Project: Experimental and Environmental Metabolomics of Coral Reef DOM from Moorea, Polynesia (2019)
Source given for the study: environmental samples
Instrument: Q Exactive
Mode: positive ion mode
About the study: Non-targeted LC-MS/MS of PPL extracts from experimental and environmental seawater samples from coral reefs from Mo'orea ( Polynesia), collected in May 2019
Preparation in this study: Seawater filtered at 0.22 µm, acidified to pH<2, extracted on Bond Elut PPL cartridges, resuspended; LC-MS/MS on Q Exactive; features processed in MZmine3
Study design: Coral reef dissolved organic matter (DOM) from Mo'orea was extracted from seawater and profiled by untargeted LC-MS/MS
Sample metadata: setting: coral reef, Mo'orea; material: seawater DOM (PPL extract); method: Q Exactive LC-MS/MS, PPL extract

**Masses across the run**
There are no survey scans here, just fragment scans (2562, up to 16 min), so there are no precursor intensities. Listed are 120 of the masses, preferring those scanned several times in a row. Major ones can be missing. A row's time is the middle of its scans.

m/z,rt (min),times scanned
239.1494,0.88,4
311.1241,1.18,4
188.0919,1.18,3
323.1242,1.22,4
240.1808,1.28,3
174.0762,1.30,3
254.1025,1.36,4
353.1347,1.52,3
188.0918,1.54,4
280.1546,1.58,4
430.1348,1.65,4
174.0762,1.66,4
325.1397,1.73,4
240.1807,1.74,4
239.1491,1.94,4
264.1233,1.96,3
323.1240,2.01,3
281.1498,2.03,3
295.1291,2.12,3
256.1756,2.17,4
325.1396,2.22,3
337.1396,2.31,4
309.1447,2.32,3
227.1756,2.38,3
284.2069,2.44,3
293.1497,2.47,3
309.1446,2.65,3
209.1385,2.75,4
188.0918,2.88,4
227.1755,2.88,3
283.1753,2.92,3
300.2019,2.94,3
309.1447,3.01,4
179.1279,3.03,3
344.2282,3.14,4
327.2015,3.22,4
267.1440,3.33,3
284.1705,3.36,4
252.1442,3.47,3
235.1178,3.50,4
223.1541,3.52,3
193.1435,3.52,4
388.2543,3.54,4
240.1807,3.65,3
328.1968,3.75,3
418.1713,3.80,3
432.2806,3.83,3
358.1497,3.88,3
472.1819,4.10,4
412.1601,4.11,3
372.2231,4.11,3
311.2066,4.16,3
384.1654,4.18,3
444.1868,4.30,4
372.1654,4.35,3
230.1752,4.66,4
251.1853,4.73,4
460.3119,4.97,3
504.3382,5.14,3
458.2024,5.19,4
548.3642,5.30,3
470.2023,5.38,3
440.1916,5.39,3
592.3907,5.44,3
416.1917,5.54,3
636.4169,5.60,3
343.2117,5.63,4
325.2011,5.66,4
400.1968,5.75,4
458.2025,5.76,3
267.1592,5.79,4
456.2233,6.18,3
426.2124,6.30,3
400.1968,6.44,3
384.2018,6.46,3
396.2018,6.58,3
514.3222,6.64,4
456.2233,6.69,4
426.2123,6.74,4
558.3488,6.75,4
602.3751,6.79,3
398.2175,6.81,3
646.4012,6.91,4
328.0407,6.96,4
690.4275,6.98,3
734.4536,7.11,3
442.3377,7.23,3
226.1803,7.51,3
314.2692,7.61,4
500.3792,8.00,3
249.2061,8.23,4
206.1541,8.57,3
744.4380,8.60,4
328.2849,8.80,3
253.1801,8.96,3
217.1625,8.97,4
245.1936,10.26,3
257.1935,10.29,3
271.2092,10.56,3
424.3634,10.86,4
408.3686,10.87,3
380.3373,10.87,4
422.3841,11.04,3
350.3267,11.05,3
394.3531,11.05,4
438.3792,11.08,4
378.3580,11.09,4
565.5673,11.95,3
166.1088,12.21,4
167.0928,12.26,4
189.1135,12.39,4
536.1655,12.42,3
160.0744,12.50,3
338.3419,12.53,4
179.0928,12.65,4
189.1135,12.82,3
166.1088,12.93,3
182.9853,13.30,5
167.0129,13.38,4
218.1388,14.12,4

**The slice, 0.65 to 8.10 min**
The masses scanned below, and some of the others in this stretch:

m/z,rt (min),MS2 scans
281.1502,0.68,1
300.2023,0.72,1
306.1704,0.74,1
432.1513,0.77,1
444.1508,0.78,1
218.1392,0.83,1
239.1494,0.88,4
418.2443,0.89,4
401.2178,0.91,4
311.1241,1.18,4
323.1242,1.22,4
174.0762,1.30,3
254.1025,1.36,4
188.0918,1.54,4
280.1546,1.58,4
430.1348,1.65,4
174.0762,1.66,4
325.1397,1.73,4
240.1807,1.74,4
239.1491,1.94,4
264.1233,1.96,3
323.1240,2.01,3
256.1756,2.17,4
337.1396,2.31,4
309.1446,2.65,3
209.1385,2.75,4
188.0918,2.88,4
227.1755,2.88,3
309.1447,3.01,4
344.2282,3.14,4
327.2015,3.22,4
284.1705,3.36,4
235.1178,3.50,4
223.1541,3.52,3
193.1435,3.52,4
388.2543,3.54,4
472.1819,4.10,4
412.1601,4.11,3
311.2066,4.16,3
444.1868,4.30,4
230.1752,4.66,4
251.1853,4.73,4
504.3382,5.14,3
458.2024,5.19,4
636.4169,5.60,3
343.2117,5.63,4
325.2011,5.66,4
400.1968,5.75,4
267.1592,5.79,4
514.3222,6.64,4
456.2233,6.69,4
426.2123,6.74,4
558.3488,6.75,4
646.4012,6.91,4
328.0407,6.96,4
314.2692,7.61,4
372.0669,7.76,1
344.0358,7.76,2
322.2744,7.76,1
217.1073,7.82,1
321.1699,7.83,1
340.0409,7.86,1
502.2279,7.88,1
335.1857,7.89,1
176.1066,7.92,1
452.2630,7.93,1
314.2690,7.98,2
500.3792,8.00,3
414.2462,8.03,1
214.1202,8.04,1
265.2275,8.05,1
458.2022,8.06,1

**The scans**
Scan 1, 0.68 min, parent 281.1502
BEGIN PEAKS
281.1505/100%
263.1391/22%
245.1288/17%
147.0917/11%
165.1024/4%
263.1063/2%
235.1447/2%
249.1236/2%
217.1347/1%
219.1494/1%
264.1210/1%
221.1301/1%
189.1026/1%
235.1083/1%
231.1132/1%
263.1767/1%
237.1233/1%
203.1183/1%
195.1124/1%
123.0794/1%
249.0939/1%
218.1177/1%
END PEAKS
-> Ion formula C14H21N2O4+; adduct and structure open.
Peaks:
m/z 281.1505 C14H21N2O4+ (precursor)
m/z 263.1391 C14H19N2O3+ loss of H2O
m/z 249.1236 C13H17N2O3+ loss of CH4O
m/z 245.1288 C14H17N2O2+ loss of 2 H2O
m/z 235.1447 C13H19N2O2+ loss of CH2O2
m/z 235.1083 C12H15N2O3+ loss of C2H6O
m/z 219.1494 C13H19N2O+ loss of CH2O3
m/z 217.1347 C13H17N2O+ loss of CH2O2 + H2O
m/z 189.1026 C11H13N2O+ loss of C3H8O3
m/z 165.1024 C9H13N2O+ loss of C5H8O3
m/z 147.0917 C9H11N2+ loss of C5H10O4

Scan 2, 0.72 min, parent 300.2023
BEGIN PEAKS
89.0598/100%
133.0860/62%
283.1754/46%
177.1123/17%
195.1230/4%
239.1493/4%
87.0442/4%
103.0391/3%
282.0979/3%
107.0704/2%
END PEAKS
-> Hexaethylene glycol, OCCOCCOCCOCCOCCOCCO; C12H26O7, [M+NH4]+. No standard was run. Likely class: Organooxygen compounds.
Peaks:
m/z 283.1754 C12H27O7+ loss of NH3
m/z 133.0860 C6H13O3+ (*CCOCCOCCO)
m/z 89.0598 C4H9O2+ (*CCOCCO)
Candidates for C12H26O7 [M+NH4]+, with the chance of each:
Hexaethylene glycol, OCCOCCOCCOCCOCCOCCO, p=95%
not listed, p=5%

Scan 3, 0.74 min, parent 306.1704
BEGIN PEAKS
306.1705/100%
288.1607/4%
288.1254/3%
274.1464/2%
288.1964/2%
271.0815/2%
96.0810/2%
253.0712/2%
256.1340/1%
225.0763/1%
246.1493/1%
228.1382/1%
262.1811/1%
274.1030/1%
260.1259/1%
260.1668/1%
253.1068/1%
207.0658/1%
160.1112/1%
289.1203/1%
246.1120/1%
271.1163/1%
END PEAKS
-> Ion formula C17H24NO4+; adduct and structure open.
Peaks:
m/z 306.1705 C17H24NO4+ (precursor)
m/z 288.1607 C17H22NO3+ loss of H2O
m/z 262.1811 C16H24NO2+ loss of CO2
m/z 256.1340 C16H18NO2+
m/z 246.1493 C15H20NO2+ loss of C2H4O2
m/z 246.1120 C14H16NO3+ loss of C3H8O
m/z 228.1382 C15H18NO+ loss of C2H6O3
m/z 207.0658 C11H11O4+ loss of C6H13N
m/z 96.0810 C6H10N+

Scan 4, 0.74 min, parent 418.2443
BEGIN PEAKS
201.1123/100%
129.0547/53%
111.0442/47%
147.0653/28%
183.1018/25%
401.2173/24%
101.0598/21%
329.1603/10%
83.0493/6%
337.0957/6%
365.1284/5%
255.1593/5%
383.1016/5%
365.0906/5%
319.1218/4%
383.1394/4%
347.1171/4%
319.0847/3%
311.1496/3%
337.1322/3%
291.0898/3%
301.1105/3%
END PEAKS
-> Ion formula C20H36NO8+; adduct and structure open.
Peaks:
m/z 401.2173 C20H33O8+ loss of NH3
m/z 329.1603 C16H25O7+ loss of C4H11NO
m/z 255.1593 C14H23O4+ loss of C6H13NO4
m/z 201.1123 C10H17O4+
m/z 183.1018 C10H15O3+
m/z 147.0653 C6H11O4+
m/z 129.0547 C6H9O3+
m/z 111.0442 C6H7O2+
m/z 101.0598 C5H9O2+
m/z 83.0493 C5H7O+

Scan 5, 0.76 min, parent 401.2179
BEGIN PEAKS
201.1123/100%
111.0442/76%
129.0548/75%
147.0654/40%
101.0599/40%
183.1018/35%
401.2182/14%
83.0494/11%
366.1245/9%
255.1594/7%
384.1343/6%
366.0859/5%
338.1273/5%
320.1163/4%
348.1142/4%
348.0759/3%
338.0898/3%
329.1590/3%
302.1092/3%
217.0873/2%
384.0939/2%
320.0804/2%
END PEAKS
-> Ion formula C20H33O8+; adduct and structure open. Likely class: Carboxylic acids and derivatives.
Peaks:
m/z 401.2182 C20H33O8+ (precursor)
m/z 255.1594 C14H23O4+ loss of C6H10O4
m/z 201.1123 C10H17O4+
m/z 183.1018 C10H15O3+
m/z 147.0654 C6H11O4+
m/z 129.0548 C6H9O3+
m/z 111.0442 C6H7O2+
m/z 101.0599 C5H9O2+
m/z 83.0494 C5H7O+

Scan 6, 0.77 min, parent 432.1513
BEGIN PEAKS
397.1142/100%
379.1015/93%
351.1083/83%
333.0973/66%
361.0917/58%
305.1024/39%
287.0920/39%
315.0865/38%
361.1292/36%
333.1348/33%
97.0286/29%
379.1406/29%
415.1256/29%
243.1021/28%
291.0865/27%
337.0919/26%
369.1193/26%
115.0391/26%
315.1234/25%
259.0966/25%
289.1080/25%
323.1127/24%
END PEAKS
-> C18H26NO11+; most likely C18H22O11 as [M+NH4]+. No structure assigned.
Peaks:
m/z 397.1142 C18H21O10+ loss of H2O + NH3
m/z 379.1015 C18H19O9+ loss of 2 H2O + NH3
m/z 369.1193 C17H21O9+ loss of CH5NO2
m/z 361.0917 C18H17O8+
m/z 351.1083 C17H19O8+
m/z 337.0919 C16H17O8+
m/z 333.0973 C17H17O7+
m/z 323.1127 C16H19O7+ loss of C2H7NO4
m/z 315.0865 C17H15O6+
m/z 305.1024 C16H17O6+
m/z 291.0865 C15H15O6+
m/z 289.1080 C16H17O5+
m/z 287.0920 C16H15O5+
m/z 259.0966 C15H15O4+
m/z 243.1021 C15H15O3+
m/z 115.0391 C5H7O3+
m/z 97.0286 C5H5O2+

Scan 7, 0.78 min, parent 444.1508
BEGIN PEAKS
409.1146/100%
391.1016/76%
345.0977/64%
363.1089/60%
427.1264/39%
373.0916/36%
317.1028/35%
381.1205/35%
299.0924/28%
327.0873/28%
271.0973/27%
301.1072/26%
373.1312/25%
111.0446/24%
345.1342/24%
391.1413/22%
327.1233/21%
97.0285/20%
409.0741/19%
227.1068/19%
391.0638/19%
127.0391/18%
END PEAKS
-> C19H26NO11+; most likely C19H22O11 as [M+NH4]+. No structure assigned.
Peaks:
m/z 409.1146 C19H21O10+ loss of H2O + NH3
m/z 391.1016 C19H19O9+ loss of 2 H2O + NH3
m/z 373.0916 C19H17O8+
m/z 363.1089 C18H19O8+
m/z 345.0977 C18H17O7+
m/z 327.0873 C18H15O6+
m/z 317.1028 C17H17O6+
m/z 301.1072 C17H17O5+
m/z 299.0924 C17H15O5+
m/z 271.0973 C16H15O4+
m/z 227.1068 C15H15O2+
m/z 127.0391 C6H7O3+
m/z 111.0446 C6H7O2+
m/z 97.0285 C5H5O2+

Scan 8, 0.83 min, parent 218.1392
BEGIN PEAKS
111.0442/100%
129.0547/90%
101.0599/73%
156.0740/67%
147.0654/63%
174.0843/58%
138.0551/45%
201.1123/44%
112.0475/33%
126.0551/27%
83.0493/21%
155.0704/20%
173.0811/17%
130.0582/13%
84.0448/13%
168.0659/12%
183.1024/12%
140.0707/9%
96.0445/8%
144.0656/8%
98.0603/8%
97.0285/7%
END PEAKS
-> Ion formula C10H20NO4+; adduct and structure open.
Peaks:
m/z 201.1123 C10H17O4+ loss of NH3
m/z 183.1024 C10H15O3+ loss of H2O + NH3
m/z 173.0811 C8H13O4+ loss of C2H7N
m/z 155.0704 C8H11O3+
m/z 147.0654 C6H11O4+ loss of C4H9N
m/z 129.0547 C6H9O3+ loss of C4H11NO
m/z 111.0442 C6H7O2+
m/z 101.0599 C5H9O2+ loss of C5H11NO2
m/z 97.0285 C5H5O2+
m/z 83.0493 C5H7O+ loss of C5H13NO3

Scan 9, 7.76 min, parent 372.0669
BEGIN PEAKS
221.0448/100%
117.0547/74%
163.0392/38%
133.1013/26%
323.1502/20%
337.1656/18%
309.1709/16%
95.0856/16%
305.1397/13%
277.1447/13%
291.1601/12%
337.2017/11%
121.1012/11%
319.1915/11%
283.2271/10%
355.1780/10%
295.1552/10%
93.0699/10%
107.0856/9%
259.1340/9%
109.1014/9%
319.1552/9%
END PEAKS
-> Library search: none. Candidate ion formulas, none certain: C16H19ClNO5S+, score 0.13; C15H19NO6PS+, score 0.11. By mass alone: 133.1013 C10H13+, 121.1012 C9H13+, 117.0547 C5H9O3+, 109.1014 C8H13+, 107.0856 C8H11+, 95.0856 C7H11+, 93.0699 C7H9+.

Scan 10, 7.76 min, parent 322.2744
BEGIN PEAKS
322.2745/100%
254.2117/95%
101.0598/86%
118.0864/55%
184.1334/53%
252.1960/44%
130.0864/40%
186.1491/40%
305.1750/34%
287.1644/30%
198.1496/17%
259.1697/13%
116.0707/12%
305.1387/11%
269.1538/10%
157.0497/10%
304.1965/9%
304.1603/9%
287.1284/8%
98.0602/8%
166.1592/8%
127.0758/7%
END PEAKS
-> C20H36NO2+; most likely C20H35NO2 as [M+H]+. No structure assigned.
Peaks:
m/z 322.2745 C20H36NO2+ (precursor)
m/z 254.2117 C15H28NO2+ loss of C5H8
m/z 252.1960 C15H26NO2+ loss of C5H10
m/z 198.1496 C11H20NO2+ loss of C9H16
m/z 186.1491 C10H20NO2+ loss of C10H16
m/z 184.1334 C10H18NO2+ loss of C10H18
m/z 166.1592 C11H20N+ loss of C9H16O2
m/z 130.0864 C6H12NO2+ loss of C14H24
m/z 127.0758 C7H11O2+ loss of C13H25N
m/z 118.0864 C5H12NO2+
m/z 116.0707 C5H10NO2+
m/z 101.0598 C5H9O2+
m/z 98.0602 C5H8NO+

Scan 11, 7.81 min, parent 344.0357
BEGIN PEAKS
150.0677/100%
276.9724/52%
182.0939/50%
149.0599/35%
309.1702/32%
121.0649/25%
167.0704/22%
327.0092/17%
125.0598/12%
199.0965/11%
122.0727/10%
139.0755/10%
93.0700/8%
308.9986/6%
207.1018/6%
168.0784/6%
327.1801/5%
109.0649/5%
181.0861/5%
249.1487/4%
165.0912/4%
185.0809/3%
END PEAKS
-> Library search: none. Candidate ion formulas, none certain: C14H15ClNO5S+, score 0.35. Neutral losses: NH3 to 327.0092. By mass alone: 139.0755 C8H11O2+, 125.0598 C7H9O2+, 121.0649 C8H9O+, 93.0700 C7H9+.

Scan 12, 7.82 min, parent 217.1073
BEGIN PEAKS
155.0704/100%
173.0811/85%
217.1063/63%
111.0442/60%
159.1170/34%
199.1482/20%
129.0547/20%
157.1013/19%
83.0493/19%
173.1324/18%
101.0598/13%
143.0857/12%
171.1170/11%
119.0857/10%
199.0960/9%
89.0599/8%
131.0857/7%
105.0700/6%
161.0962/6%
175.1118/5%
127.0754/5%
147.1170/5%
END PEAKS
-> C10H17O5+; most likely C10H16O5 as [M+H]+. No structure assigned.
Peaks:
m/z 217.1063 C10H17O5+ (precursor)
m/z 199.0960 C10H15O4+ loss of H2O
m/z 173.0811 C8H13O4+ loss of C2H4O
m/z 155.0704 C8H11O3+ loss of C2H6O2
m/z 129.0547 C6H9O3+ loss of C4H8O2
m/z 127.0754 C7H11O2+ loss of C3H6O3
m/z 119.0857 C9H11+
m/z 111.0442 C6H7O2+ loss of C4H10O3
m/z 105.0700 C8H9+
m/z 101.0598 C5H9O2+ loss of C5H8O3
m/z 89.0599 C4H9O2+ loss of C6H8O3
m/z 83.0493 C5H7O+ loss of C5H10O4

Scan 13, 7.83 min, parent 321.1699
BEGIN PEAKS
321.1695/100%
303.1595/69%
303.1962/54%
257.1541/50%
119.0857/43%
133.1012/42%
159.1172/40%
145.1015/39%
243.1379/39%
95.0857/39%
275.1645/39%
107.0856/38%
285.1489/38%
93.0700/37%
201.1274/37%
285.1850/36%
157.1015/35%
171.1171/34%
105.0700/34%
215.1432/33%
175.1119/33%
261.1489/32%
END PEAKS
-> C18H25O5+; most likely C18H24O5 as [M+H]+. No structure assigned.
Peaks:
m/z 321.1695 C18H25O5+ (precursor)
m/z 303.1595 C18H23O4+ loss of H2O
m/z 285.1489 C18H21O3+ loss of 2 H2O
m/z 275.1645 C17H23O3+ loss of CH2O2
m/z 261.1489 C16H21O3+ loss of C2H4O2
m/z 257.1541 C17H21O2+ loss of CH2O2 + H2O
m/z 243.1379 C16H19O2+ loss of C2H6O3
m/z 215.1432 C15H19O+ loss of C3H6O4
m/z 201.1274 C14H17O+ loss of C4H8O4
m/z 175.1119 C12H15O+ loss of C6H10O4
m/z 171.1171 C13H15+ loss of C5H10O5
m/z 159.1172 C12H15+ loss of C6H10O5
m/z 157.1015 C12H13+ loss of C6H12O5
m/z 145.1015 C11H13+ loss of C7H12O5
m/z 133.1012 C10H13+ loss of C8H12O5
m/z 119.0857 C9H11+
m/z 107.0856 C8H11+
m/z 105.0700 C8H9+
m/z 95.0857 C7H11+
m/z 93.0700 C7H9+

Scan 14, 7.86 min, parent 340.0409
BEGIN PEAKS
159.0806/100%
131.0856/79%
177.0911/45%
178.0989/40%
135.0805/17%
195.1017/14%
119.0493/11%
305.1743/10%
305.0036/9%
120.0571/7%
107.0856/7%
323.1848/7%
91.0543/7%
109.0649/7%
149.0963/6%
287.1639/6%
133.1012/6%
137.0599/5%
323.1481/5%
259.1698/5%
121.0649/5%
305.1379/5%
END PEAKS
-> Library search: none. Candidate ion formulas, none certain: C15H15ClNO4S+, score 0.36. By mass alone: 137.0599 C8H9O2+, 135.0805 C9H11O+, 133.1012 C10H13+, 131.0856 C10H11+, 109.0649 C7H9O+, 107.0856 C8H11+, 91.0543 C7H7+.

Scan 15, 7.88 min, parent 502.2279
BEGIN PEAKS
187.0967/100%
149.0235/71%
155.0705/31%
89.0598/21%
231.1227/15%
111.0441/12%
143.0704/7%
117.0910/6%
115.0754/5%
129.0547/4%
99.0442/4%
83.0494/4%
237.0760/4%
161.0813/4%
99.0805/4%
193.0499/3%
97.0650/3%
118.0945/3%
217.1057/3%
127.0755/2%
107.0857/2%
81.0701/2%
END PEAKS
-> C23H36NO11+; most likely C23H32O11 as [M+NH4]+. No structure assigned.
Peaks:
m/z 231.1227 C11H19O5+
m/z 187.0967 C9H15O4+
m/z 155.0705 C8H11O3+
m/z 149.0235 C8H5O3+
m/z 143.0704 C7H11O3+
m/z 129.0547 C6H9O3+
m/z 117.0910 C6H13O2+
m/z 115.0754 C6H11O2+
m/z 111.0441 C6H7O2+
m/z 99.0442 C5H7O2+
m/z 89.0598 C4H9O2+
m/z 83.0494 C5H7O+

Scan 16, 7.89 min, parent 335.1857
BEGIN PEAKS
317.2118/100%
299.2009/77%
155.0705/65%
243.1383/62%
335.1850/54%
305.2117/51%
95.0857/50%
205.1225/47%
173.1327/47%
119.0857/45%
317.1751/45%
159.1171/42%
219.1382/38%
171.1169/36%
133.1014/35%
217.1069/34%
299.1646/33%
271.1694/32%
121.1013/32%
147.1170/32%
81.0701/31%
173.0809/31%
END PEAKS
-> Ion formula C19H27O5+; adduct and structure open.
Peaks:
m/z 335.1850 C19H27O5+ (precursor)
m/z 317.1751 C19H25O4+ loss of H2O
m/z 299.1646 C19H23O3+ loss of 2 H2O
m/z 271.1694 C18H23O2+ loss of CH2O2 + H2O
m/z 243.1383 C16H19O2+ loss of C3H8O3
m/z 219.1382 C14H19O2+ loss of C5H8O3
m/z 217.1069 C10H17O5+ loss of C9H10
m/z 205.1225 C13H17O2+ loss of C6H10O3
m/z 173.1327 C13H17+ loss of C6H10O5
m/z 173.0809 C8H13O4+ loss of C11H14O
m/z 171.1169 C13H15+ loss of C6H12O5
m/z 159.1171 C12H15+ loss of C7H12O5
m/z 155.0705 C8H11O3+ loss of C11H16O2
m/z 147.1170 C11H15+ loss of C8H12O5
m/z 133.1014 C10H13+
m/z 121.1013 C9H13+
m/z 119.0857 C9H11+
m/z 95.0857 C7H11+
m/z 81.0701 C6H9+

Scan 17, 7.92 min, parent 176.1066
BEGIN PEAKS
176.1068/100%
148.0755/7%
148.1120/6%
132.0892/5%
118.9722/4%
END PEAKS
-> Tentative composition C11H14NO+. A better scan would help confirm this.
Peaks:
m/z 176.1068 C11H14NO+ (precursor)
m/z 148.1120 C10H14N+ loss of CO
m/z 148.0755 C9H10NO+ loss of C2H4

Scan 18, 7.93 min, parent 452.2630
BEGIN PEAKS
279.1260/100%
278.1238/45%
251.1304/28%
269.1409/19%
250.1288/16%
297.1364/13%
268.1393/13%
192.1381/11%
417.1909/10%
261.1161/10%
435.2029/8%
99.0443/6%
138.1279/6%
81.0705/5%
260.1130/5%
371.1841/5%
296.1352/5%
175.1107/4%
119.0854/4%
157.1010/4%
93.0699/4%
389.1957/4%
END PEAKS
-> Tentative composition C24H38NO7+. A better scan would help confirm this. Some main peaks are unassigned, so the spectrum may be mixed.

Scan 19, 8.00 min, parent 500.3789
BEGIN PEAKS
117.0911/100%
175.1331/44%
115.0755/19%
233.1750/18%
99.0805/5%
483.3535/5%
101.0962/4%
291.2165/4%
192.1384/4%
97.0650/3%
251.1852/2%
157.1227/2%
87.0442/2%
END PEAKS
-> [M+NH4]+ of C24H50O9, probably PPG (8), CC(O)COC(C)COC(C)COC(C)COC(C)COC(C)COC(C)COC(C)CO. Likely class: Organooxygen compounds.
Peaks:
m/z 483.3535 C24H51O9+ loss of NH3
m/z 233.1750 C12H25O4+
m/z 175.1331 C9H19O3+
m/z 117.0911 C6H13O2+
m/z 115.0755 C6H11O2+
m/z 101.0962 C6H13O+
m/z 99.0805 C6H11O+
Candidates for C24H50O9 [M+NH4]+, with the chance of each:
PPG (8), CC(O)COC(C)COC(C)COC(C)COC(C)COC(C)COC(C)COC(C)CO, p=77%
OCCCOCCCOCCCOCCCOCCCOCCCOCCCOCCCO, p=5%
CC(O)COC(C)COC(C)COC(C)COCC(C)OCC(C)OCC(C)OCC(C)O, p=4%
not listed, p=14%

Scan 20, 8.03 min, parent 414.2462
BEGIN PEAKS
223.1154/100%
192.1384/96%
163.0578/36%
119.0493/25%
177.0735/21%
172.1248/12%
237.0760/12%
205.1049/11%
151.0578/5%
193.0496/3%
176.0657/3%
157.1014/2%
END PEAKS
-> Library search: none. Candidate ion formulas, none certain: C25H36NO2S+, score 0.28.

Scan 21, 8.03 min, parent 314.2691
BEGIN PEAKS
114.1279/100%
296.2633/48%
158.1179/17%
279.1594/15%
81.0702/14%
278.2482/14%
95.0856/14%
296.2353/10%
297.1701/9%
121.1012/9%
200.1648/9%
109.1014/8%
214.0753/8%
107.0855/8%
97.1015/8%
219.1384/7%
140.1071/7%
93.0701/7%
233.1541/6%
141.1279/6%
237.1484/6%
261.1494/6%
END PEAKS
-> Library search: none. Formula: undetermined. Neutral losses: 2 H2O to 278.2482. By mass alone: 158.1179 C8H16NO2+, 141.1279 C9H17O+, 140.1071 C8H14NO+, 114.1279 C7H16N+, 109.1014 C8H13+, 107.0855 C8H11+, 97.1015 C7H13+, 95.0856 C7H11+, 93.0701 C7H9+, 81.0702 C6H9+.

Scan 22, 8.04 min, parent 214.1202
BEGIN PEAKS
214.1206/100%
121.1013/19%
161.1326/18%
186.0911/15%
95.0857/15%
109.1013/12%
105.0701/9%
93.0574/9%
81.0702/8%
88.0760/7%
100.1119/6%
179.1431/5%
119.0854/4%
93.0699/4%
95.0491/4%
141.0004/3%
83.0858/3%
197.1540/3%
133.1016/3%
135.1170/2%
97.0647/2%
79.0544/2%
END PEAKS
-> C12H17NNaO+; most likely C12H17NO as [M+Na]+. No structure assigned.
Peaks:
m/z 214.1206 C12H17NNaO+ (precursor)
m/z 161.1326 C12H17+ loss of NNaO
m/z 135.1170 C10H15+ loss of C2H2NNaO
m/z 133.1016 C10H13+ loss of C2H4NNaO
m/z 121.1013 C9H13+ loss of C3H4NNaO
m/z 119.0854 C9H11+ loss of C3H6NNaO
m/z 109.1013 C8H13+ loss of C4H4NNaO
m/z 105.0701 C8H9+ loss of C4H8NNaO
m/z 100.1119 C6H14N+ loss of C6H3NaO
m/z 97.0647 C6H9O+ loss of C6H8NNa
m/z 95.0857 C7H11+ loss of C5H6NNaO
m/z 95.0491 C6H7O+ loss of C6H10NNa
m/z 93.0699 C7H9+ loss of C5H8NNaO
m/z 93.0574 C6H7N+•
m/z 88.0760 C4H10NO+ loss of C8H7Na
m/z 83.0858 C6H11+ loss of C6H6NNaO
m/z 81.0702 C6H9+ loss of C6H8NNaO
m/z 79.0544 C6H7+ loss of C6H10NNaO

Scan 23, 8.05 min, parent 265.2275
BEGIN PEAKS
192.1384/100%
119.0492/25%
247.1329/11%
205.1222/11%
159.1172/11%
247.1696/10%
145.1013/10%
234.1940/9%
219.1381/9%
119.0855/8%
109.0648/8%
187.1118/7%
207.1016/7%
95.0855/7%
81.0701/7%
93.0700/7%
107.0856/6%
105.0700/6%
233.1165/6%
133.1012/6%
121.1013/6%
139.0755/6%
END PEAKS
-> Tentative composition C16H29N2O+. This spectrum alone may not be enough to confirm it.
Peaks:
m/z 192.1384 C12H18NO+ loss of C4H11N
m/z 145.1013 C11H13+
m/z 133.1012 C10H13+ loss of C6H16N2O
m/z 121.1013 C9H13+ loss of C7H16N2O
m/z 119.0855 C9H11+ loss of C7H18N2O
m/z 119.0492 C8H7O+
m/z 109.0648 C7H9O+ loss of C9H20N2
m/z 107.0856 C8H11+ loss of C8H18N2O
m/z 105.0700 C8H9+ loss of C8H20N2O
m/z 95.0855 C7H11+ loss of C9H18N2O
m/z 93.0700 C7H9+ loss of C9H20N2O
m/z 81.0701 C6H9+ loss of C10H20N2O

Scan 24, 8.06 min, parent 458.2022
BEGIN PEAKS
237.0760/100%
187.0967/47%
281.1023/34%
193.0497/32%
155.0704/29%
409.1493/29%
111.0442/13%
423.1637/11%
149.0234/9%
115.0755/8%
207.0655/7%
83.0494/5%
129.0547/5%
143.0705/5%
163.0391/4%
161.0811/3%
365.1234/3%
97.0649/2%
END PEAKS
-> C21H32NO10+; most likely C21H28O10 as [M+NH4]+. No structure assigned.
Peaks:
m/z 409.1493 C20H25O9+
m/z 281.1023 C14H17O6+ loss of C7H15NO4
m/z 237.0760 C12H13O5+
m/z 207.0655 C11H11O4+
m/z 193.0497 C10H9O4+
m/z 187.0967 C9H15O4+
m/z 163.0391 C9H7O3+
m/z 155.0704 C8H11O3+
m/z 149.0234 C8H5O3+
m/z 143.0705 C7H11O3+
m/z 129.0547 C6H9O3+
m/z 115.0755 C6H11O2+
m/z 111.0442 C6H7O2+
m/z 83.0494 C5H7O+

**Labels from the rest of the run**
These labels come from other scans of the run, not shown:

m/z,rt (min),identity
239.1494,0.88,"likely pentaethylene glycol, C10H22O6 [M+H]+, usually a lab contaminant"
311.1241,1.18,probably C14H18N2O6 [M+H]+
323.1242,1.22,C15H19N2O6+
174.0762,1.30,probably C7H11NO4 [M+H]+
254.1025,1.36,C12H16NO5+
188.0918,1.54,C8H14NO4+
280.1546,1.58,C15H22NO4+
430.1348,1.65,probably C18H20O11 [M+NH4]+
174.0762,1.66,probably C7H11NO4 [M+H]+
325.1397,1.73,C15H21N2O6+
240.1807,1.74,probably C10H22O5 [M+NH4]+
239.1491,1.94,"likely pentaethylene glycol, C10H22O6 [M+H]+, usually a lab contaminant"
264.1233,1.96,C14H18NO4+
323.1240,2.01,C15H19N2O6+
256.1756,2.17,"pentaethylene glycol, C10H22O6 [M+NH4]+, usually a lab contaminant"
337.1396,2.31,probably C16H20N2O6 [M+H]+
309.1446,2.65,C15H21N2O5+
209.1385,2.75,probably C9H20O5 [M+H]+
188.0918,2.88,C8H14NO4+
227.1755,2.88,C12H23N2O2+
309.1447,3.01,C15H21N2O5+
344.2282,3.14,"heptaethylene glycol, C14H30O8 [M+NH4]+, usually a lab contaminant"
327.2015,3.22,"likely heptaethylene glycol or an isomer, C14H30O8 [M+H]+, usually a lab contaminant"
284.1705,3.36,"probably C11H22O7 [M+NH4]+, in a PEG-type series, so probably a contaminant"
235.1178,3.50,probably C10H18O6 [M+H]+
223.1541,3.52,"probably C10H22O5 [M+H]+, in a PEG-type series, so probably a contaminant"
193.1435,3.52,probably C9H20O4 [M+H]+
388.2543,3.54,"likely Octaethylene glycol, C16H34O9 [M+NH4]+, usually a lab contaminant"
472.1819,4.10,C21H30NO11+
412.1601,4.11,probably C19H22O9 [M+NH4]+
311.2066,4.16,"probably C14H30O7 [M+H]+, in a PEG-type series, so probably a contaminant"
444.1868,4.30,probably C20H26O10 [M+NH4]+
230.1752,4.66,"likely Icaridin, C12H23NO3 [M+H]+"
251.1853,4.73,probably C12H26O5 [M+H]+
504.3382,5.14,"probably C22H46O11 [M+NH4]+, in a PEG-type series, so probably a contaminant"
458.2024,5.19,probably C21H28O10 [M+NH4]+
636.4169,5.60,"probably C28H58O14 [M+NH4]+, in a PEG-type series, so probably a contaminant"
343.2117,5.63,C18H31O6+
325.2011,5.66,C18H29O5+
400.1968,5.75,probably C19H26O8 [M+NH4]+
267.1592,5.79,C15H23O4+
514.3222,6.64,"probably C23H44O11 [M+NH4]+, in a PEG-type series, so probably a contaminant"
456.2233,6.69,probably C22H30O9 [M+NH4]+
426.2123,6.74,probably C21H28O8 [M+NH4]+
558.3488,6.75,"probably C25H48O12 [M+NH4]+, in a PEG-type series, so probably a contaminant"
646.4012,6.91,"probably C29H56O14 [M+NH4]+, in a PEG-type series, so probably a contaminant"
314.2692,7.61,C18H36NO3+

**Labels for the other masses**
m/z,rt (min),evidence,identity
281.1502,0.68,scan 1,C14H21N2O4+
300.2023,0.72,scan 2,"Hexaethylene glycol, C12H26O7 [M+NH4]+, usually a lab contaminant"
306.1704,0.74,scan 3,C17H24NO4+
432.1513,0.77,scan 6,probably C18H22O11 [M+NH4]+
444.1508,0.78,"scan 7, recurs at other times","probably C19H22O11 [M+NH4]+ (perhaps background, or a peak's tail)"
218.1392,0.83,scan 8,C10H20NO4+
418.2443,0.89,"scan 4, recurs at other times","C20H36NO8+ (perhaps background, or a peak's tail)"
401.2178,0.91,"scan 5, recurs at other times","C20H33O8+ (perhaps background, or a peak's tail)"
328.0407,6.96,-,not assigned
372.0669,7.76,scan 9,not assigned
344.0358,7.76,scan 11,not assigned
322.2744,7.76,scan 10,probably C20H35NO2 [M+H]+
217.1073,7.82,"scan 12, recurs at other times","probably C10H16O5 [M+H]+ (perhaps background, or a peak's tail)"
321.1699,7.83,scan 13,probably C18H24O5 [M+H]+
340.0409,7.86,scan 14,not assigned
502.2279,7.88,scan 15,probably C23H32O11 [M+NH4]+
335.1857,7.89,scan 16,C19H27O5+
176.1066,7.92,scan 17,tentatively C11H14NO+
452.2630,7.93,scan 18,tentatively C24H38NO7+ (the spectrum may be mixed)
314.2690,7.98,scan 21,not assigned
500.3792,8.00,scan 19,"likely PPG (8), C24H50O9 [M+NH4]+, usually a lab contaminant"
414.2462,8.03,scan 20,not assigned
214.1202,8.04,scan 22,probably C12H17NO [M+Na]+
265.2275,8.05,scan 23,tentatively C16H29N2O+
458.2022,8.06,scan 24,probably C21H28O10 [M+NH4]+